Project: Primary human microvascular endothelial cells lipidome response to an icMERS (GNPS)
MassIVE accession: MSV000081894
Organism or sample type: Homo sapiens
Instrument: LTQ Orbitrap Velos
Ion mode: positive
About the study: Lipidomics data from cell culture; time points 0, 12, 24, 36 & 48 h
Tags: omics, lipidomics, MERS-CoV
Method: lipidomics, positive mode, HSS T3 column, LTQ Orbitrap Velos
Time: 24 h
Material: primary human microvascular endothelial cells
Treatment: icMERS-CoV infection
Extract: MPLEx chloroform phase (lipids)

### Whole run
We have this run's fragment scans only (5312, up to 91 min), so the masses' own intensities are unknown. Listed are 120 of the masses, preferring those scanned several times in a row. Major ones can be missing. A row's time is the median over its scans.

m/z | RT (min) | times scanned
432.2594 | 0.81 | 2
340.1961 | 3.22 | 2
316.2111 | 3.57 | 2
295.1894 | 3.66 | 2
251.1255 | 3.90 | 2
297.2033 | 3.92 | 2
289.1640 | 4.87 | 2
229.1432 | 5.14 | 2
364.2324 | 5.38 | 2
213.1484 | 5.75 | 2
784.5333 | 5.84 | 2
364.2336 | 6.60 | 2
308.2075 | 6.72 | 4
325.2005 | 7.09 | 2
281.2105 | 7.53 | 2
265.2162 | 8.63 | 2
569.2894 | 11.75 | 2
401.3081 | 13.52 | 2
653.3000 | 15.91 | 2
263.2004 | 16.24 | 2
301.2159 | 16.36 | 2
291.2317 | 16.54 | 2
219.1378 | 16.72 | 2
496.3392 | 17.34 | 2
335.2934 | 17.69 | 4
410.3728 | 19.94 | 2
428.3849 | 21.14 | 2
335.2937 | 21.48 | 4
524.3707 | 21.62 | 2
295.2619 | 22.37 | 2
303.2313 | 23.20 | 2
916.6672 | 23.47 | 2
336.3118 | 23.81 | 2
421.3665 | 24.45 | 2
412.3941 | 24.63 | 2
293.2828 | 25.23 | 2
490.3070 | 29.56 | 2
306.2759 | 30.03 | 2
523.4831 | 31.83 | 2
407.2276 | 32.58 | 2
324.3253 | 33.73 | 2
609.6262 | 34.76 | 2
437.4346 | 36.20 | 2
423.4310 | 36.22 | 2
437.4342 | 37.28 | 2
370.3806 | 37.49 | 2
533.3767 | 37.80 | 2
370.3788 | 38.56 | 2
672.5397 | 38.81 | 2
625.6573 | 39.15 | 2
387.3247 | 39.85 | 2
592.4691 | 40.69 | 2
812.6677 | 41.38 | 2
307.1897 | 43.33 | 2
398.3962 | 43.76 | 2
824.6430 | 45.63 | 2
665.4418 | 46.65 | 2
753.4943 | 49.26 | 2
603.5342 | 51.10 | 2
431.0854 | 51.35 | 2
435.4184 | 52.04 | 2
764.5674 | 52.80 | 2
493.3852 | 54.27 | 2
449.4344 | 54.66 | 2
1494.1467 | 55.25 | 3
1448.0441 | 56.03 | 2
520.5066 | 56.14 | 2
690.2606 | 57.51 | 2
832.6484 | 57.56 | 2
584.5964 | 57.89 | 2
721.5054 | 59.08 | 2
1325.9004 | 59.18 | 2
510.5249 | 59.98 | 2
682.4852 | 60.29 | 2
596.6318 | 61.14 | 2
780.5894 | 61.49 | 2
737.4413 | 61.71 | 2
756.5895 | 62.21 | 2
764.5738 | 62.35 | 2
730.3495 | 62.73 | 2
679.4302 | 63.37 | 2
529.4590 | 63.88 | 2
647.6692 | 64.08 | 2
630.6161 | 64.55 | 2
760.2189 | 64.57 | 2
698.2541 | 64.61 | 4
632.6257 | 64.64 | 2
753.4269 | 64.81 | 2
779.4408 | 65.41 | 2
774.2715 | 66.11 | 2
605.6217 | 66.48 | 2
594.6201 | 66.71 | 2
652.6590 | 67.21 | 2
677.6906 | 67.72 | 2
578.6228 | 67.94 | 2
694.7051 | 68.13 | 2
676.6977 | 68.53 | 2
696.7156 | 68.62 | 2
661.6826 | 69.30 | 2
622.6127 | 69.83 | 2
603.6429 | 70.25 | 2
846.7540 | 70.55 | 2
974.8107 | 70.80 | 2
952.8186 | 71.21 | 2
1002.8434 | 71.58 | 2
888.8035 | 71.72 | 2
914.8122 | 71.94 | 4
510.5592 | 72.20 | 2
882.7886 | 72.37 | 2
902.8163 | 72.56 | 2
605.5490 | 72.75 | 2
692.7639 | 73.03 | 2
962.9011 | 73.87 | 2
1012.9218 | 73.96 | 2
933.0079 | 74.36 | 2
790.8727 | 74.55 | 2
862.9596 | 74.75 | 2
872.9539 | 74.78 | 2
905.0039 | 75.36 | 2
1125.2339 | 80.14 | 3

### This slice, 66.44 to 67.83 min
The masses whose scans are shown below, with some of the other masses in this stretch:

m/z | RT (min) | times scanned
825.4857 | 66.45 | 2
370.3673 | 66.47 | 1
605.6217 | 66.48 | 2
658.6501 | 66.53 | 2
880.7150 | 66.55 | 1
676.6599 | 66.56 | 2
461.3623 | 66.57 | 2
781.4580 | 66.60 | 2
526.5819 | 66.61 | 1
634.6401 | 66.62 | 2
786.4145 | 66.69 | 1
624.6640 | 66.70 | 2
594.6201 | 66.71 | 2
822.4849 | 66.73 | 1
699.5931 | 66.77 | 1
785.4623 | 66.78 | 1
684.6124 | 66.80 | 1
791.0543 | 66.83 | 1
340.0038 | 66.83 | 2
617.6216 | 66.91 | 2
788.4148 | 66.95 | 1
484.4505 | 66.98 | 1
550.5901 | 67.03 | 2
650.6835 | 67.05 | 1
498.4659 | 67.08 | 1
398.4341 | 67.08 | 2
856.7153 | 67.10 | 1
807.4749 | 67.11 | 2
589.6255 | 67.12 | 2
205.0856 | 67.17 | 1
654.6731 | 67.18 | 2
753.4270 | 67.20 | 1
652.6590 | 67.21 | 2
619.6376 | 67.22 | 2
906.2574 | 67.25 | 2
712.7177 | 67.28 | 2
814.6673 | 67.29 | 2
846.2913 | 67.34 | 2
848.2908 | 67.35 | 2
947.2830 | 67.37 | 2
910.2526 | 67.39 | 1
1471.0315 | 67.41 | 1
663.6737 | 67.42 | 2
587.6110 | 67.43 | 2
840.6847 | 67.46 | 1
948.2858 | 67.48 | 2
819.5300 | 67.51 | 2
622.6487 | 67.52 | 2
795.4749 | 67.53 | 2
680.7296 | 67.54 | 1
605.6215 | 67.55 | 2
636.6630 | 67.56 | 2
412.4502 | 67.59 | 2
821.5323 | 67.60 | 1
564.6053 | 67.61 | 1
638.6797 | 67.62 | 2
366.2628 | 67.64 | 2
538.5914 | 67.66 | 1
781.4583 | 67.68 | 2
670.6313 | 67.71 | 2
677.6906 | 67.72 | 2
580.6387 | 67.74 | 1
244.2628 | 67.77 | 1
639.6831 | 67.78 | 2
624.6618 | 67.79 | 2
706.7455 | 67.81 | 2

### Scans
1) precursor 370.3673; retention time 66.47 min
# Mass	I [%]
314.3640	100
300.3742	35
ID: Ion formula probably C23H48NO2+.

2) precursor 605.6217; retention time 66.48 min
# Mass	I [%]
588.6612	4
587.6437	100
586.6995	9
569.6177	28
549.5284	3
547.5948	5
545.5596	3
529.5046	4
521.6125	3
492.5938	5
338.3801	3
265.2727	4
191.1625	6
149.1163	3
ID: Likely inorganic or metal-containing ion.

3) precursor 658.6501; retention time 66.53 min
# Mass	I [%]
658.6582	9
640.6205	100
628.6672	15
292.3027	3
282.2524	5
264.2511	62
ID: Composition C44H84NO2+; not identified further. This scan alone may not settle the call.

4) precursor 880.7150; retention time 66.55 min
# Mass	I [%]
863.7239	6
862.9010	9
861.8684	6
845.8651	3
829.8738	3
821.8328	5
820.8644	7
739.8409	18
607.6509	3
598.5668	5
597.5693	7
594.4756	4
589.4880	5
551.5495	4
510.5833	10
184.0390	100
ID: A weak lead: PC O-44:4, C52H98NO7P, [M+H]+. This scan alone may not settle the call.
Peak formulas, by exact mass: 184.0390 C11H6NO2+

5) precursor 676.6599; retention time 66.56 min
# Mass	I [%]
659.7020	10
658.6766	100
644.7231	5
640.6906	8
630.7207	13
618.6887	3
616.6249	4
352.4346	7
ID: Likely inorganic or metal-containing ion.

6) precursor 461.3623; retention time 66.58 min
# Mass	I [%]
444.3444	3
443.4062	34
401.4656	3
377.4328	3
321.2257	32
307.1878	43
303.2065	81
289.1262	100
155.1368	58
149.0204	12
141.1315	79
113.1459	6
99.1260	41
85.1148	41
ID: Composition C29H49O4+; not identified further. This scan alone may not settle the call. Some main peaks are unassigned, so the spectrum may be mixed.

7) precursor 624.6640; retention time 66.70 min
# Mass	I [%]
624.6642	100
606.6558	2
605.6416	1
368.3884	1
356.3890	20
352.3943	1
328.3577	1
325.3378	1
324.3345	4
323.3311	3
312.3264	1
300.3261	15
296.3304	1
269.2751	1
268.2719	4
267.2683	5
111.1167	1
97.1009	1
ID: Ion C41H86NO2+; neutral C41H85NO2, RDBE 0; structure open.
Peak formulas, by exact mass: 97.1009 C7H13+ | 111.1167 C8H15+ | 267.2683 C18H35O+ | 296.3304 C20H42N+ | 300.3261 C19H42NO+ | 323.3311 C22H43O+ | 328.3577 C21H46NO+ | 352.3943 C24H50N+ | 356.3890 C23H50NO+ | 606.6558 C41H84NO+ | 624.6642 C41H86NO2+ precursor

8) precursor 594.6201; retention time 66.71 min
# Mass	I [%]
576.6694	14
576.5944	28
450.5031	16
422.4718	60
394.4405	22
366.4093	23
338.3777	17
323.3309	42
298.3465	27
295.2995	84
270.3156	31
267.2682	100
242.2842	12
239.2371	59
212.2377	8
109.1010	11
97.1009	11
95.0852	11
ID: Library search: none. Tentative formulas, best first: C39H80NO2+ 0.36. Fragments with one fitting formula: 109.1010 C8H13+, 97.1009 C7H13+, 95.0852 C7H11+.

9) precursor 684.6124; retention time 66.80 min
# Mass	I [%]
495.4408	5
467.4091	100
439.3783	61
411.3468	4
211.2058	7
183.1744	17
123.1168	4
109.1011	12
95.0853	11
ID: Lipid: TG 38:0 (C41H78O6, [M+NH4]+).
Peak formulas, by exact mass: 95.0853 C7H11+ | 109.1011 C8H13+ | 123.1168 C9H15+ | 183.1744 C12H23O+ | 211.2058 C14H27O+ | 411.3468 C25H47O4+ | 439.3783 C27H51O4+ | 467.4091 C29H55O4+ | 495.4408 C31H59O4+

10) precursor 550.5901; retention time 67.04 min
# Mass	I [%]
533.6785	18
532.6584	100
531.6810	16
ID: Ion formula probably C37H76NO+. This scan alone may not settle the call.

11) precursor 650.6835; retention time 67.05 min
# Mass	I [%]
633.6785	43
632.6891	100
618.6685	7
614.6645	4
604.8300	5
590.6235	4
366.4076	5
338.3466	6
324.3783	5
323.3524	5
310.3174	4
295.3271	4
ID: Likely inorganic or metal-containing ion.

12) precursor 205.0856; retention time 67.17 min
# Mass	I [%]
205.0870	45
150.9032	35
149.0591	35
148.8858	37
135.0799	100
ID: Composition C12H13O3+; not identified further.
Candidates for C12H12O3 [M+H]+, with the chance of each: 0.14 4-methoxy-7,8-dimethylchromen-2-one, COc1cc(=O)oc2c(C)c(C)ccc12 | 0.86 other
Peak formulas, by exact mass: 135.0799 C9H11O+ | 149.0591 C9H9O2+ | 205.0870 C12H13O3+ precursor

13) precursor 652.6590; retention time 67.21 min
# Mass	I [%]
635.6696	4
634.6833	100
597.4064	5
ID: Ion formula probably C42H86NO3+. Some main peaks are unassigned, so the spectrum may be mixed.

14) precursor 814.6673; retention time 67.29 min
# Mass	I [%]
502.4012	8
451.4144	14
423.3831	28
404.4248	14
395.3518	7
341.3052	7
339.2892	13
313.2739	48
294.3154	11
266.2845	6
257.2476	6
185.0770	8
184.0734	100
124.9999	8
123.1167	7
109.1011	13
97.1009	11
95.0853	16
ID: Composition C47H93NO7P+; not identified further.
Peak formulas, by exact mass: 95.0853 C7H11+ | 97.1009 C7H13+ | 109.1011 C8H13+ | 123.1167 C9H15+ | 124.9999 C2H6O4P+ | 184.0734 C5H15NO4P+ | 257.2476 C16H33O2+ | 266.2845 C18H36N+ | 294.3154 C20H40N+ | 313.2739 C19H37O3+ | 339.2892 C21H39O3+ | 341.3052 C21H41O3+ | 395.3518 C25H47O3+ | 404.4248 C28H54N+ | 423.3831 C27H51O3+ | 451.4144 C29H55O3+ | 502.4012 C28H57NO4P+

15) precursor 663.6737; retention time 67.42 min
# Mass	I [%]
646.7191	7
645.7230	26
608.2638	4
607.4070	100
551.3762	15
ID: Ion formula probably C43H87N2O2+. This ion alone may not settle the call. Some main peaks are unassigned, so the spectrum may be mixed.

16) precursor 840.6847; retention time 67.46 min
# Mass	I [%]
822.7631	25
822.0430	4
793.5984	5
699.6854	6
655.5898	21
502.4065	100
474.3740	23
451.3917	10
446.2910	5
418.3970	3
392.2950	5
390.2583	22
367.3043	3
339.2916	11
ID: Ion formula probably C49H95NO7P+. This scan alone may not settle the call.

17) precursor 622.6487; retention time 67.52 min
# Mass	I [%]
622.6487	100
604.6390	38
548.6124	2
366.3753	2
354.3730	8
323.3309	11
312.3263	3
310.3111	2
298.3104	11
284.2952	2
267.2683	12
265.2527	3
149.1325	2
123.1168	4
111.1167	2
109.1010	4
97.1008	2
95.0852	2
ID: Ion C41H84NO2+, likely [M+H]+ of C41H83NO2; structure open.
Peak formulas, by exact mass: 95.0852 C7H11+ | 97.1008 C7H13+ | 109.1010 C8H13+ | 111.1167 C8H15+ | 123.1168 C9H15+ | 149.1325 C11H17+ | 265.2527 C18H33O+ | 267.2683 C18H35O+ | 284.2952 C18H38NO+ | 298.3104 C19H40NO+ | 310.3111 C20H40NO+ | 312.3263 C20H42NO+ | 323.3309 C22H43O+ | 354.3730 C23H48NO+ | 548.6124 C38H78N+ | 604.6390 C41H82NO+ | 622.6487 C41H84NO2+ precursor

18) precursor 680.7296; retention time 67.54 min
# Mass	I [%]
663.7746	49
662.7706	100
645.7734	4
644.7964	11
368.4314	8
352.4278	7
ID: Likely inorganic or metal-containing ion.

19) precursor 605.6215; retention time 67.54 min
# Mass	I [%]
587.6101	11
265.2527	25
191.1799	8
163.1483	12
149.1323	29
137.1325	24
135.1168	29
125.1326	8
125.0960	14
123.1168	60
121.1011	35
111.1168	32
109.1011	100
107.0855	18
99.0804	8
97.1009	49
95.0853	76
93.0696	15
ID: Ion C41H81O2+, likely [M+H]+ of C41H80O2; structure open.
Peak formulas, by exact mass: 93.0696 C7H9+ | 95.0853 C7H11+ | 97.1009 C7H13+ | 99.0804 C6H11O+ | 107.0855 C8H11+ | 109.1011 C8H13+ | 111.1168 C8H15+ | 121.1011 C9H13+ | 123.1168 C9H15+ | 125.0960 C8H13O+ | 125.1326 C9H17+ | 135.1168 C10H15+ | 137.1325 C10H17+ | 149.1323 C11H17+ | 163.1483 C12H19+ | 191.1799 C14H23+ | 265.2527 C18H33O+ | 587.6101 C41H79O+

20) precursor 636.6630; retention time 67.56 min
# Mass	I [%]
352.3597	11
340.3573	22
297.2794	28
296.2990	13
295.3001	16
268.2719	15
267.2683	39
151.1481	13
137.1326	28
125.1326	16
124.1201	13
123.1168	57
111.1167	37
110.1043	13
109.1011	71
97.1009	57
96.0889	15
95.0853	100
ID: Composition C42H86NO2+; not identified further.
Peak formulas, by exact mass: 95.0853 C7H11+ | 97.1009 C7H13+ | 109.1011 C8H13+ | 111.1167 C8H15+ | 123.1168 C9H15+ | 125.1326 C9H17+ | 137.1326 C10H17+ | 151.1481 C11H19+ | 267.2683 C18H35O+ | 295.3001 C20H39O+ | 297.2794 C19H37O2+ | 340.3573 C22H46NO+

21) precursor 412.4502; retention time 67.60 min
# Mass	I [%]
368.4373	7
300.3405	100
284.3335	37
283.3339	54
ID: Composition C27H58NO+; not identified further. This scan alone may not settle the call.

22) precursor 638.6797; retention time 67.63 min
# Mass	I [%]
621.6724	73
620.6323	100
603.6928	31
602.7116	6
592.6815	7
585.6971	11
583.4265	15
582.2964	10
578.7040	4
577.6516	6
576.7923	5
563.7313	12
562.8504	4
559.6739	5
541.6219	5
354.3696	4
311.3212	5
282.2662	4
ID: Composition C42H88NO2+; not identified further. This scan alone may not settle the call.

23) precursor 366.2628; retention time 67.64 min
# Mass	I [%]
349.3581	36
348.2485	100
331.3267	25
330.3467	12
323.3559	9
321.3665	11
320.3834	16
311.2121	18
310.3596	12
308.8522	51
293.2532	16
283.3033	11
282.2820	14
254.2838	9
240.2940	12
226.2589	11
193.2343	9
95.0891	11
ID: Ion formula probably C21H36NO4+.

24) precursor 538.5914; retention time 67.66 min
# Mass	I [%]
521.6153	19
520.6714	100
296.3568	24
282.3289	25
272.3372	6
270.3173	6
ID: Ion formula probably C36H76NO+.

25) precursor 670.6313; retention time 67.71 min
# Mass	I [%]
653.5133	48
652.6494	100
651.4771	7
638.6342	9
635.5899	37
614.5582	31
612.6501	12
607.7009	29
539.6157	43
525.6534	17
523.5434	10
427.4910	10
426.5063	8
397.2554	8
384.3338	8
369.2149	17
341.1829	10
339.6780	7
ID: Likely inorganic or metal-containing ion.

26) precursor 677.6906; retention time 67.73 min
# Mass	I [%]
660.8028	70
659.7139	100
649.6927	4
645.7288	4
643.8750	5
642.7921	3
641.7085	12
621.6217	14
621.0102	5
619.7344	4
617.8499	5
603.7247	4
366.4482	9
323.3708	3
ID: Likely inorganic or metal-containing ion.

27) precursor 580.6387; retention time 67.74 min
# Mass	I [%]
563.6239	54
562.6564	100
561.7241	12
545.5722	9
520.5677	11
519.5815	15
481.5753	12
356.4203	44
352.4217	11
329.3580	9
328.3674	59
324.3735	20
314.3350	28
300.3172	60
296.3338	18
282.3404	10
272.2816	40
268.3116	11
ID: Composition C39H82NO+; not identified further. This scan alone may not settle the call.

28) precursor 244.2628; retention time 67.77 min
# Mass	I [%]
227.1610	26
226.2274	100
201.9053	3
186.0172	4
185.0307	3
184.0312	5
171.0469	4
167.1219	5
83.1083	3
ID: Ion formula probably C15H34NO+. This scan alone may not settle the call.

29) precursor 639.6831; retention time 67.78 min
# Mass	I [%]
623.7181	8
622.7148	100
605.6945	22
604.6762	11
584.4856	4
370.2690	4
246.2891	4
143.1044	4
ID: Likely inorganic or metal-containing ion.

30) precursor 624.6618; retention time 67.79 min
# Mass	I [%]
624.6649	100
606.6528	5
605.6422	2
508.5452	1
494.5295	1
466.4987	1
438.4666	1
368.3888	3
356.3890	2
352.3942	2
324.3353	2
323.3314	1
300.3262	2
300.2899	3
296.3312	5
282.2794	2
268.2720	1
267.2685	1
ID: Likely inorganic or metal-containing ion. This scan alone may not settle the call.

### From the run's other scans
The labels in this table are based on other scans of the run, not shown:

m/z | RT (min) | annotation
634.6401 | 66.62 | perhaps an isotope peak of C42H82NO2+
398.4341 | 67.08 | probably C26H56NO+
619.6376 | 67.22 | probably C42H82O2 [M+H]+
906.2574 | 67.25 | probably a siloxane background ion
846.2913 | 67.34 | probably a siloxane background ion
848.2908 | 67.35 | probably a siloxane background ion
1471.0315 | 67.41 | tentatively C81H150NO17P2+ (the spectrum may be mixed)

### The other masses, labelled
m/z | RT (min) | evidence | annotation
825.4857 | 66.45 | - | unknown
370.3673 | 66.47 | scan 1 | tentatively C23H48NO2+
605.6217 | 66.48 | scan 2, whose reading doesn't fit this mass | unknown
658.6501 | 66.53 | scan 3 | probably C44H84NO2+
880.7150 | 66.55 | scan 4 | tentatively PC O-44:4, C52H98NO7P [M+H]+
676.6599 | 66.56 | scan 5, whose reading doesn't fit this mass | unknown
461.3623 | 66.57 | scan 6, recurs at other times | probably C29H49O4+ (the spectrum may be mixed) (perhaps background, or a peak's tail)
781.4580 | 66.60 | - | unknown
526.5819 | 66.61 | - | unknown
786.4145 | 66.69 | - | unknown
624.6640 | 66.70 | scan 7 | C41H86NO2+
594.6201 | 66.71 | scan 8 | unknown
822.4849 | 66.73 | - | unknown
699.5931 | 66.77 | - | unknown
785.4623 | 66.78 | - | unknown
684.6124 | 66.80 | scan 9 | TG 38:0, C41H78O6 [M+NH4]+
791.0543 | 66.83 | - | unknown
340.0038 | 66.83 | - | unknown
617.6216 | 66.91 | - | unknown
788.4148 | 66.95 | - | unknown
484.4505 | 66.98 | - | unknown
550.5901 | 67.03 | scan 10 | tentatively C37H76NO+
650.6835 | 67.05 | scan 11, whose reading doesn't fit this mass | unknown
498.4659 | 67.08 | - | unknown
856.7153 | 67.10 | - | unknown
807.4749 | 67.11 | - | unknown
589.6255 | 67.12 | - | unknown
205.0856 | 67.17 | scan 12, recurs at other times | C12H13O3+ (perhaps background, or a peak's tail)
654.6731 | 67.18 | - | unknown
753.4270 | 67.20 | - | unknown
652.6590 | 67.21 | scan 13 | tentatively C42H86NO3+ (the spectrum may be mixed)
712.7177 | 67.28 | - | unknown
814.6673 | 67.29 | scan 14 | C47H93NO7P+
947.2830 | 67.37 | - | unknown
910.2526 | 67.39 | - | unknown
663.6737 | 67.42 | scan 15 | tentatively C43H87N2O2+ (the spectrum may be mixed)
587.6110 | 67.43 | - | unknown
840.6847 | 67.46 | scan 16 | tentatively C49H95NO7P+
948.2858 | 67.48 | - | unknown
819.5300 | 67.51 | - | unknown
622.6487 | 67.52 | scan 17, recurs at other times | probably C41H83NO2 [M+H]+ (perhaps background, or a peak's tail)
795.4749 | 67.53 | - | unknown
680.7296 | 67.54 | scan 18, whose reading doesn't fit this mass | unknown
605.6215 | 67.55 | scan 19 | probably C41H80O2 [M+H]+
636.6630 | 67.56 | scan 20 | C42H86NO2+
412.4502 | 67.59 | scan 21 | probably C27H58NO+
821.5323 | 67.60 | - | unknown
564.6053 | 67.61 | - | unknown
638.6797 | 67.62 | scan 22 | probably C42H88NO2+
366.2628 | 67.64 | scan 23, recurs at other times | tentatively C21H36NO4+ (perhaps background, or a peak's tail)
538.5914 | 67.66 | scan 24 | tentatively C36H76NO+
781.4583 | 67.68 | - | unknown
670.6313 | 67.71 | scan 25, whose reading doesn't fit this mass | unknown
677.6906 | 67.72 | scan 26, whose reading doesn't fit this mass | unknown
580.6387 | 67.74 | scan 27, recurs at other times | probably C39H82NO+ (perhaps background, or a peak's tail)
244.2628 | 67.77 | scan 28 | tentatively C15H34NO+
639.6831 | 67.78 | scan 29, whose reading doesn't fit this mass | unknown
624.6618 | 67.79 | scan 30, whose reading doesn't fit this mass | unknown
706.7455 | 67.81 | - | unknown